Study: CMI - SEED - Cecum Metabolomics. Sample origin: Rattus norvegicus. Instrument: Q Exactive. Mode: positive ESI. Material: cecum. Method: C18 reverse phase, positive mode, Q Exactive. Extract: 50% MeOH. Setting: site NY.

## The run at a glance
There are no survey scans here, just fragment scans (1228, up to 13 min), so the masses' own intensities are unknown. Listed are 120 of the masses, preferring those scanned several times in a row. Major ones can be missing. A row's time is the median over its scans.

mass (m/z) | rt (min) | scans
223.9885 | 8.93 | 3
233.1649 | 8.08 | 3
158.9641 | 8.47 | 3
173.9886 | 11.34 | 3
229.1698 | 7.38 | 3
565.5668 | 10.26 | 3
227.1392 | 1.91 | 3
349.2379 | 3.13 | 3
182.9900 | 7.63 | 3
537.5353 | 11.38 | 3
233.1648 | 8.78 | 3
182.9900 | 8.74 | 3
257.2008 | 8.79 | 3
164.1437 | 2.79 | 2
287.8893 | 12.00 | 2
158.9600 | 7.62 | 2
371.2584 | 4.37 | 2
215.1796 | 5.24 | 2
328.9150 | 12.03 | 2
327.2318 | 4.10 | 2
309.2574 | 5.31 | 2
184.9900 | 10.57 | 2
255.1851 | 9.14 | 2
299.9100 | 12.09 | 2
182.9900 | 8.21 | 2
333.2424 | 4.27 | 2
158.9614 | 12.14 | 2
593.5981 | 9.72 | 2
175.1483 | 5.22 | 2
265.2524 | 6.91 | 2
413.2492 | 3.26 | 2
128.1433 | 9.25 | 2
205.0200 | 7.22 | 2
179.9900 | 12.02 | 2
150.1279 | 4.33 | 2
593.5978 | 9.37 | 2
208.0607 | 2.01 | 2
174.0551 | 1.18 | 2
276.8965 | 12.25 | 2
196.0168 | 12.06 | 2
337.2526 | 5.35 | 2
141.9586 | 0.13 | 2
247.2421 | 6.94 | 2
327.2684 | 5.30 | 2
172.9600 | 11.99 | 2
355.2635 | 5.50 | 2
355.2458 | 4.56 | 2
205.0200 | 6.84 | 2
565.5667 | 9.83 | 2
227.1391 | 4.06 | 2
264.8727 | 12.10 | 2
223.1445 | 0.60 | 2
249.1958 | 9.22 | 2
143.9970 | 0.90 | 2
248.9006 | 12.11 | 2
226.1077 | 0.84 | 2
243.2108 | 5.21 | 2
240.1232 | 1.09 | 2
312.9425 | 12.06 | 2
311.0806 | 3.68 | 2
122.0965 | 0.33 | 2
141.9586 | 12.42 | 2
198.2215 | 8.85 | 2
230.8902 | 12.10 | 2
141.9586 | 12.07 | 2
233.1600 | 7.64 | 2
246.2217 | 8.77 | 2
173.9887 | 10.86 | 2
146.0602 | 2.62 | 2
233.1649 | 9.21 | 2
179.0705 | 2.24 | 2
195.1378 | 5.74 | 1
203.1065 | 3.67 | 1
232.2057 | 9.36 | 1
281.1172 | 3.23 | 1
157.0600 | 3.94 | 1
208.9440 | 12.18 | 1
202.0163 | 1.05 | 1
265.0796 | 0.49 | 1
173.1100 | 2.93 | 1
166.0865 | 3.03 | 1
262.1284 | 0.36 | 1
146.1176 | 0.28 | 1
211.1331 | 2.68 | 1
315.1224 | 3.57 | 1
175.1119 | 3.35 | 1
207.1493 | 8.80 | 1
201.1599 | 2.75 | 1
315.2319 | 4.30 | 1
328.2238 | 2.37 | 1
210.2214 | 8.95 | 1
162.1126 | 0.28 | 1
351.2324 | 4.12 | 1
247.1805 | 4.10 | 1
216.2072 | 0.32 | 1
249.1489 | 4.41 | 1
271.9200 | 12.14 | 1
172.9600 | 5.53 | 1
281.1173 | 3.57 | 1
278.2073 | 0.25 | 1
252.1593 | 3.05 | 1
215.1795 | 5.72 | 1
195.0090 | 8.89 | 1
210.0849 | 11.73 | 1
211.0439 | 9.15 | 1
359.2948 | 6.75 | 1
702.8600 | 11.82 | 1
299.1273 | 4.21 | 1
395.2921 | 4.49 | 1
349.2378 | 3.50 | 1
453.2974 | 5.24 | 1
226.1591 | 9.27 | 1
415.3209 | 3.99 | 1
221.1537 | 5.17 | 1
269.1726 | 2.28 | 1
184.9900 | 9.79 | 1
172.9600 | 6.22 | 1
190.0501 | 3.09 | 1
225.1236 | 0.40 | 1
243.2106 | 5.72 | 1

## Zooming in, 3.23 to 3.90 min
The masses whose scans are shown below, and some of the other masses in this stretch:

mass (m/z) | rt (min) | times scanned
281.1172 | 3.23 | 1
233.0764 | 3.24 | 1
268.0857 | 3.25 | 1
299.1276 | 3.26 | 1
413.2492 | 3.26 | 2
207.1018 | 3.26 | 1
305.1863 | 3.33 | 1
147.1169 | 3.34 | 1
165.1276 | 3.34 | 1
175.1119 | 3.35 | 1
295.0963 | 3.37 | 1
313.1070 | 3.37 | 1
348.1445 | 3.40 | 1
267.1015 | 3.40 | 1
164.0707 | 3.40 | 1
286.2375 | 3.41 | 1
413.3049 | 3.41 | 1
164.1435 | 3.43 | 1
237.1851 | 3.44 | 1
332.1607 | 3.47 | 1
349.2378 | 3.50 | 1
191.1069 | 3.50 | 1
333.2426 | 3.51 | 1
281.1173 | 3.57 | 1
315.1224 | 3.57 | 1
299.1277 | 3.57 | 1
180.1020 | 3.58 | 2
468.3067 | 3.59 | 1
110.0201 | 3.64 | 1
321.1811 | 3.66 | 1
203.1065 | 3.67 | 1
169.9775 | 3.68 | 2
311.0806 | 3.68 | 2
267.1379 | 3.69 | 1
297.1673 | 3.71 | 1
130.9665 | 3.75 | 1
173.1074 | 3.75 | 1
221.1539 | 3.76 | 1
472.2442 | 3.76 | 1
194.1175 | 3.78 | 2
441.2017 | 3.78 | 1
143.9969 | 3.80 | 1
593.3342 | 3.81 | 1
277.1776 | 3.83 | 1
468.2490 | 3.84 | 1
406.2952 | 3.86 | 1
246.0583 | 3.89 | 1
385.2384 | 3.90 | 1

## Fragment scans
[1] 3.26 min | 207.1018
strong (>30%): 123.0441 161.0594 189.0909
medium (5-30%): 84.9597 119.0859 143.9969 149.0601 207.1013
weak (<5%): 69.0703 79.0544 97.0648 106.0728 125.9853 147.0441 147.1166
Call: The ion is C12H15O3+.
Assigned peaks:
  69.0703: C5H9+
  119.0859: C9H11+ (loss of C3H4O3)
  123.0441: C7H7O2+ (loss of C5H8O)
  149.0601: C9H9O2+ (loss of C3H6O)
  161.0594: C10H9O2+ (loss of C2H6O)
  189.0909: C12H13O2+ (loss of H2O)
  207.1013: precursor

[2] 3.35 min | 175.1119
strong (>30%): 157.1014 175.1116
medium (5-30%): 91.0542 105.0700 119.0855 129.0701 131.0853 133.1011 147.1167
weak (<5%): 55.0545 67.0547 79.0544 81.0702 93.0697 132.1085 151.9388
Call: The ion is C12H15O+.
Assigned peaks:
  55.0545: C4H7+
  67.0547: C5H7+
  79.0544: C6H7+ (loss of C6H8O)
  81.0702: C6H9+ (loss of C6H6O)
  91.0542: C7H7+ (loss of C5H8O)
  93.0697: C7H9+ (loss of C5H6O)
  105.0700: C8H9+ (loss of C4H6O)
  119.0855: C9H11+ (loss of C3H4O)
  129.0701: C10H9+ (loss of C2H6O)
  131.0853: C10H11+ (loss of C2H4O)
  133.1011: C10H13+ (loss of C2H2O)
  147.1167: C11H15+ (loss of CO)
  157.1014: C12H13+ (loss of H2O)
  175.1116: precursor

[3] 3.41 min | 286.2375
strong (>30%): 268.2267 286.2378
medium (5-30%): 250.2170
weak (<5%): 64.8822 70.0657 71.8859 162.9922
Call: Ion C16H32NO3+, likely [M+H]+ of C16H31NO3; structure open.
Assigned peaks:
  70.0657: C4H8N+
  250.2170: C16H28NO+ (loss of 2 H2O)
  268.2267: C16H30NO2+ (loss of H2O)
  286.2378: precursor
Possible structures for C16H31NO3 [M+H]+ (probability):
  CC1NC(CCCCCCCCCC(=O)O)CCC1O (in silico) (0.14)
  other (0.86)

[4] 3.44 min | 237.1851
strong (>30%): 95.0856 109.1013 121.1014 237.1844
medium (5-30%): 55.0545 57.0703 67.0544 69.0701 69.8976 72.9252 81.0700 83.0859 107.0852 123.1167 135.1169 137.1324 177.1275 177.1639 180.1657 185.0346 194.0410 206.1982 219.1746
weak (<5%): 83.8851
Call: The ion is C15H25O2+.
Assigned peaks:
  55.0545: C4H7+
  57.0703: C4H9+
  67.0544: C5H7+
  69.0701: C5H9+
  81.0700: C6H9+
  83.0859: C6H11+
  95.0856: C7H11+
  107.0852: C8H11+
  109.1013: C8H13+
  121.1014: C9H13+
  123.1167: C9H15+
  135.1169: C10H15+
  137.1324: C10H17+
  177.1275: C12H17O+ (loss of C3H8O)
  177.1639: C13H21+ (loss of C2H4O2)
  219.1746: C15H23O+ (loss of H2O)
  237.1844: precursor

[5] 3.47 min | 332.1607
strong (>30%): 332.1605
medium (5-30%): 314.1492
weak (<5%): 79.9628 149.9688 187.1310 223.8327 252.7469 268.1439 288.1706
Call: Ion C17H22N3O4+, likely [M+H]+ of C17H21N3O4; structure open. This scan alone may not settle the call.
Assigned peaks:
  268.1439: C16H18N3O+ (loss of CH2O2 + H2O)
  288.1706: C16H22N3O2+ (loss of CO2)
  314.1492: C17H20N3O3+ (loss of H2O)
  332.1605: precursor

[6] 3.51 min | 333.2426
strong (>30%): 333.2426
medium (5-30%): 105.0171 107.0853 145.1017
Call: Ion C21H33O3+, likely [M+H]+ of C21H32O3; structure open.
Assigned peaks:
  107.0853: C8H11+
  145.1017: C11H13+
  333.2426: precursor
Possible structures (probability):
  oxymetholone, CC12CC(=CO)C(=O)CC1CCC1C2CCC2(C)C1CCC2(C)O as [M+H]+ (0.41)
  Pregnanetriolone, CC(O)C1(O)CCC2C3CCC4CC(O)CCC4(C)C3C(=O)CC21C as [M+H-H2O]+ (0.06)
  C=CC1(C)CCC2(C)C(CCC34C(CO)=CC(CC23)OC4OC)C1 as [M+H]+ (0.05)
  other (0.48)

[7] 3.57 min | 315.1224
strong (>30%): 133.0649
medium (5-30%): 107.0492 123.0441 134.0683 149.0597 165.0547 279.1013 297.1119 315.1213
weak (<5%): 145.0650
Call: Ion C18H19O5+, likely [M+H]+ of C18H18O5; structure open. Likely class: Furanoid lignans.
Assigned peaks:
  107.0492: C7H7O+
  123.0441: C7H7O2+
  133.0649: C9H9O+
  145.0650: C10H9O+
  149.0597: C9H9O2+
  165.0547: C9H9O3+
  279.1013: C18H15O3+ (loss of 2 H2O)
  297.1119: C18H17O4+ (loss of H2O)
  315.1213: precursor
Possible structures for C18H18O5 [M+H]+ (probability):
  5-Hydroxyenterolactone, O=C1OCC(Cc2cccc(O)c2)C1Cc1cc(O)cc(O)c1 (0.26)
  4'-Hydroxyenterolactone, O=C1OCC(Cc2ccc(O)c(O)c2)C1Cc1cccc(O)c1 (0.10)
  4-Hydroxyenterolactone, O=C1OCC(Cc2cccc(O)c2)C1Cc1ccc(O)c(O)c1 (0.08)
  6'-Hydroxyenterolactone, O=C1OCC(Cc2cc(O)ccc2O)C1Cc1cccc(O)c1 (0.04)
  6-Hydroxyenterolactone, O=C1OCC(Cc2cccc(O)c2)C1Cc1cc(O)ccc1O (0.04)
  other (0.48)

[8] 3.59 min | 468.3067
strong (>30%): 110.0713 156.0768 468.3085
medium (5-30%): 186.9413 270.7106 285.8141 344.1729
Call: Ion formula probably C24H42N3O6+.
Assigned peaks:
  110.0713: C5H8N3+
  156.0768: C6H10N3O2+
  468.3085: precursor

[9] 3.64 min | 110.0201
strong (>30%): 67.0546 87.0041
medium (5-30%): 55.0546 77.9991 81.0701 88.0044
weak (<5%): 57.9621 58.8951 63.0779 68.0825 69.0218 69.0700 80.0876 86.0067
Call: Unknown.

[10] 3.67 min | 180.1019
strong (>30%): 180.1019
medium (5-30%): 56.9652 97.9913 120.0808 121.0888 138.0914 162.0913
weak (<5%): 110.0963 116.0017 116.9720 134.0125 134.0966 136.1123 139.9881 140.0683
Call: The ion is C10H14NO2+.
Assigned peaks:
  110.0963: C7H12N+ (loss of C3H2O2)
  120.0808: C8H10N+ (loss of C2H4O2)
  121.0888: C8H11N+•
  134.0966: C9H12N+ (loss of CH2O2)
  136.1123: C9H14N+ (loss of CO2)
  138.0914: C8H12NO+ (loss of C2H2O)
  162.0913: C10H12NO+ (loss of H2O)
  180.1019: precursor

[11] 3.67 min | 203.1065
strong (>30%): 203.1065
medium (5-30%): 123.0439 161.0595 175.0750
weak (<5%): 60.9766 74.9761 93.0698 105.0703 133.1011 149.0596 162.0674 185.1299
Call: The ion is C13H15O2+.
Assigned peaks:
  93.0698: C7H9+
  105.0703: C8H9+ (loss of C5H6O2)
  123.0439: C7H7O2+ (loss of C6H8)
  133.1011: C10H13+ (loss of C3H2O2)
  149.0596: C9H9O2+ (loss of C4H6)
  161.0595: C10H9O2+ (loss of C3H6)
  175.0750: C11H11O2+ (loss of C2H4)
  203.1065: precursor

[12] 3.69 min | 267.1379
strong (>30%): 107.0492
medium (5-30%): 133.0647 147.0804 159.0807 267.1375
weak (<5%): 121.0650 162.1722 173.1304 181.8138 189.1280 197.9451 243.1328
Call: The ion is C18H19O2+.
Assigned peaks:
  107.0492: C7H7O+
  133.0647: C9H9O+
  147.0804: C10H11O+
  159.0807: C11H11O+
  267.1375: precursor

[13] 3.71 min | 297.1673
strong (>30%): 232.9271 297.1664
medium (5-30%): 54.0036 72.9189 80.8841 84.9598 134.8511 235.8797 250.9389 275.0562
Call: Reads as inorganic or metal-containing ion. This scan alone may not settle the call.

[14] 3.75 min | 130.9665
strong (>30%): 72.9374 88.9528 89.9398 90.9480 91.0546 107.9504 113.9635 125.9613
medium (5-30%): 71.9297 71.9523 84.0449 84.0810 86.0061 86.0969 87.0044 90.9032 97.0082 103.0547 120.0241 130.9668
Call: Reads as inorganic or metal-containing ion.

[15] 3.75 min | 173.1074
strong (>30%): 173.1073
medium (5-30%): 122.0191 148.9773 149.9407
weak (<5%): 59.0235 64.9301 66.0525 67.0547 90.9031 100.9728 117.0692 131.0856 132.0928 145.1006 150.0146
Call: Reads as inorganic or metal-containing ion. This scan alone may not settle the call.

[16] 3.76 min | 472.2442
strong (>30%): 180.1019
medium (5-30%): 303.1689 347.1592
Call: Ion formula probably C25H34N3O6+. Another ion of the same compound would help confirm this.
Assigned peaks:
  180.1019: C10H14NO2+
  347.1592: C18H23N2O5+

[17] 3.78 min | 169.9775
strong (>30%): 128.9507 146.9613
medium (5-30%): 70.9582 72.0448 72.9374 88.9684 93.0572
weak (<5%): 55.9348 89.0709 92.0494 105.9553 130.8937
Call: Reads as inorganic or metal-containing ion.

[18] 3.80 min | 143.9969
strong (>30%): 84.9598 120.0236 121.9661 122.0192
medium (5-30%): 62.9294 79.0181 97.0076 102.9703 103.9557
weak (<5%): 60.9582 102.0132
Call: Reads as inorganic or metal-containing ion. This scan alone may not settle the call.

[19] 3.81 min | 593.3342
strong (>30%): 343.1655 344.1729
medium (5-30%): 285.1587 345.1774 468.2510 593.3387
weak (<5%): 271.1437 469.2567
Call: Ion C33H45N4O6+, likely [M+H]+ of C33H44N4O6; structure open. Likely class: Tetrapyrroles and derivatives.
Assigned peaks:
  343.1655: C19H23N2O4+
  344.1729: C19H24N2O4+•
  593.3387: precursor
Possible structures for C33H44N4O6 [M+H]+ (probability):
  CCC1=C(C)C(Cc2[nH]c(C=C3N=C(CC4NC(=O)C(C)C4CC)C(C)=C3CCC(=O)O)c(CCC(=O)O)c2C)NC1=O (in silico) (0.16)
  other (0.84)

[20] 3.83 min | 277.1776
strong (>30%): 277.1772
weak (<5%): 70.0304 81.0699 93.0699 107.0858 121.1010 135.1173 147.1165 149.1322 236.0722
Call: Ion formula probably C15H26NaO3+.
Assigned peaks:
  81.0699: C6H9+
  93.0699: C7H9+
  107.0858: C8H11+
  121.1010: C9H13+
  135.1173: C10H15+
  147.1165: C11H15+
  149.1322: C11H17+
  277.1772: precursor

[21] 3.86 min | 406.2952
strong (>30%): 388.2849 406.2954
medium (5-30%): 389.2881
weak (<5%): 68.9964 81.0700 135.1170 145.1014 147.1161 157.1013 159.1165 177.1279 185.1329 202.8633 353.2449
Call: Ion C24H40NO4+, likely [M+H]+ of C24H39NO4; structure open.
Assigned peaks:
  81.0700: C6H9+
  147.1161: C11H15+
  157.1013: C12H13+
  159.1165: C12H15+
  185.1329: C14H17+
  388.2849: C24H38NO3+ (loss of H2O)
  406.2954: precursor
Possible structures for C24H39NO4 [M+H]+ (probability):
  CC(CCC(=O)O)C1CCC2C3NC(=O)CC4CC(O)CCC4(C)C3CCC12C (0.14)
  CC(CCC(=O)O)C1CCC2C3C(=NO)CC4CC(O)CCC4(C)C3CCC12C (0.10)
  CC(CCC(=O)O)C1CCC2C3CCC4CC(O)CCC4(C)C3CC(=O)NC12C (0.04)
  other (0.72)

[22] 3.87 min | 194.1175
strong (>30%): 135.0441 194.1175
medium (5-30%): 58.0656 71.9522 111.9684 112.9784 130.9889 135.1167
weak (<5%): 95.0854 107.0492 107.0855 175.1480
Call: Ion C11H16NO2+, likely [M]+ of C11H16NO2; structure open.
Assigned peaks:
  58.0656: C3H8N+
  135.0441: C8H7O2+ (loss of C3H9N)
  135.1167: C10H15+ (loss of CHNO2)
  194.1175: precursor
Possible structures for C11H16NO2 [M]+ (probability):
  (4-carboxyphenyl)methyl-trimethylazanium, C[N+](C)(C)Cc1ccc(C(=O)O)cc1 (0.48)
  (3-carboxyphenyl)methyl-trimethylazanium, C[N+](C)(C)Cc1cccc(C(=O)O)c1 (0.03)
  other (0.49)

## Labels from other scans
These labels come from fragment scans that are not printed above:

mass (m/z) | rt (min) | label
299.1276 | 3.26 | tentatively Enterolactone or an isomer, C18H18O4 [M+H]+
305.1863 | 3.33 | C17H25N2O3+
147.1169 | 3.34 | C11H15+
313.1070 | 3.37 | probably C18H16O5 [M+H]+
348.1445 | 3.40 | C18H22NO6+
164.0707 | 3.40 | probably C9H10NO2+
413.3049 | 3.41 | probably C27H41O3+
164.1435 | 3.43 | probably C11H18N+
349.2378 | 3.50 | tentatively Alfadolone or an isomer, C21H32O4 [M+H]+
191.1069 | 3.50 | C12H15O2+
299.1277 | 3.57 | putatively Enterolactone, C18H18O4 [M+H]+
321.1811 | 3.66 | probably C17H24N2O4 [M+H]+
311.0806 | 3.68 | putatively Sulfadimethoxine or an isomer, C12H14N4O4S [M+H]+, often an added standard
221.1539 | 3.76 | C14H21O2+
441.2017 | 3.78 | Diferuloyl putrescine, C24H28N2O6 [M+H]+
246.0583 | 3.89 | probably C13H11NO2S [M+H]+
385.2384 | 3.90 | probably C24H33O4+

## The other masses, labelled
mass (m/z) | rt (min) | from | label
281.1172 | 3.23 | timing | probably [M+H-H2O]+ of the molecule that gives 299.1276 (tentatively Enterolactone or an isomer)
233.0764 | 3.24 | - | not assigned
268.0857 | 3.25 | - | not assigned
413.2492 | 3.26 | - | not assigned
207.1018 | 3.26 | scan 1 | C12H15O3+
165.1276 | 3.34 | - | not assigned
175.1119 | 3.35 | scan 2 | C12H15O+
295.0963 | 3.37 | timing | probably [M+H-H2O]+ of the molecule that gives 313.1070 (C18H16O5)
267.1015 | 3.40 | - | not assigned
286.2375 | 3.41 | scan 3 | probably C16H31NO3 [M+H]+
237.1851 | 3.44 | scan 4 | C15H25O2+
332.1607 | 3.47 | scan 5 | probably C17H21N3O4 [M+H]+
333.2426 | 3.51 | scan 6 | probably C21H32O3 [M+H]+
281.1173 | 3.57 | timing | probably [M+H-H2O]+ of the molecule that gives 299.1277 (putatively Enterolactone)
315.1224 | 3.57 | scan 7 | probably C18H18O5 [M+H]+
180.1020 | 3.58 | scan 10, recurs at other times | C10H14NO2+ (perhaps background, or a peak's tail)
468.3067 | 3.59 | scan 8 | tentatively C24H42N3O6+
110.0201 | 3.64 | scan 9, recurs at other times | not assigned (perhaps background, or a peak's tail)
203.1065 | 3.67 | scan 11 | C13H15O2+
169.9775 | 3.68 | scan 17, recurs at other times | probably an inorganic or metal-containing ion (perhaps background, or a peak's tail)
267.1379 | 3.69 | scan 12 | C18H19O2+
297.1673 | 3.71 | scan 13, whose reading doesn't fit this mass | not assigned
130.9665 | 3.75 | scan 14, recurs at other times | probably an inorganic or metal-containing ion (perhaps background, or a peak's tail)
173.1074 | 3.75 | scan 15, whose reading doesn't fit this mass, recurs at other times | not assigned (perhaps background, or a peak's tail)
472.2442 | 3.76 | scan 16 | tentatively C25H34N3O6+
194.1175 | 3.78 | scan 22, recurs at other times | probably C11H16NO2 [M]+ (perhaps background, or a peak's tail)
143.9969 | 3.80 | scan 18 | probably an inorganic or metal-containing ion
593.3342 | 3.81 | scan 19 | probably C33H44N4O6 [M+H]+
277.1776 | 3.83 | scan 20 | tentatively C15H26NaO3+
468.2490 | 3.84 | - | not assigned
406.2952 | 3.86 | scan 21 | probably C24H39NO4 [M+H]+

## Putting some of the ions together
- At 3.26 min, 2 masses probably come from one molecule, tentatively Enterolactone or an isomer (C18H18O4): 299.1276 [M+H]+ and 281.1172 [M+H-H2O]+.
- At 3.37 min, 2 masses probably come from one molecule, C18H16O5: 313.1070 [M+H]+ and 295.0963 [M+H-H2O]+.
- At 3.57 min, 2 masses probably come from one molecule, putatively Enterolactone (C18H18O4): 299.1277 [M+H]+ and 281.1173 [M+H-H2O]+.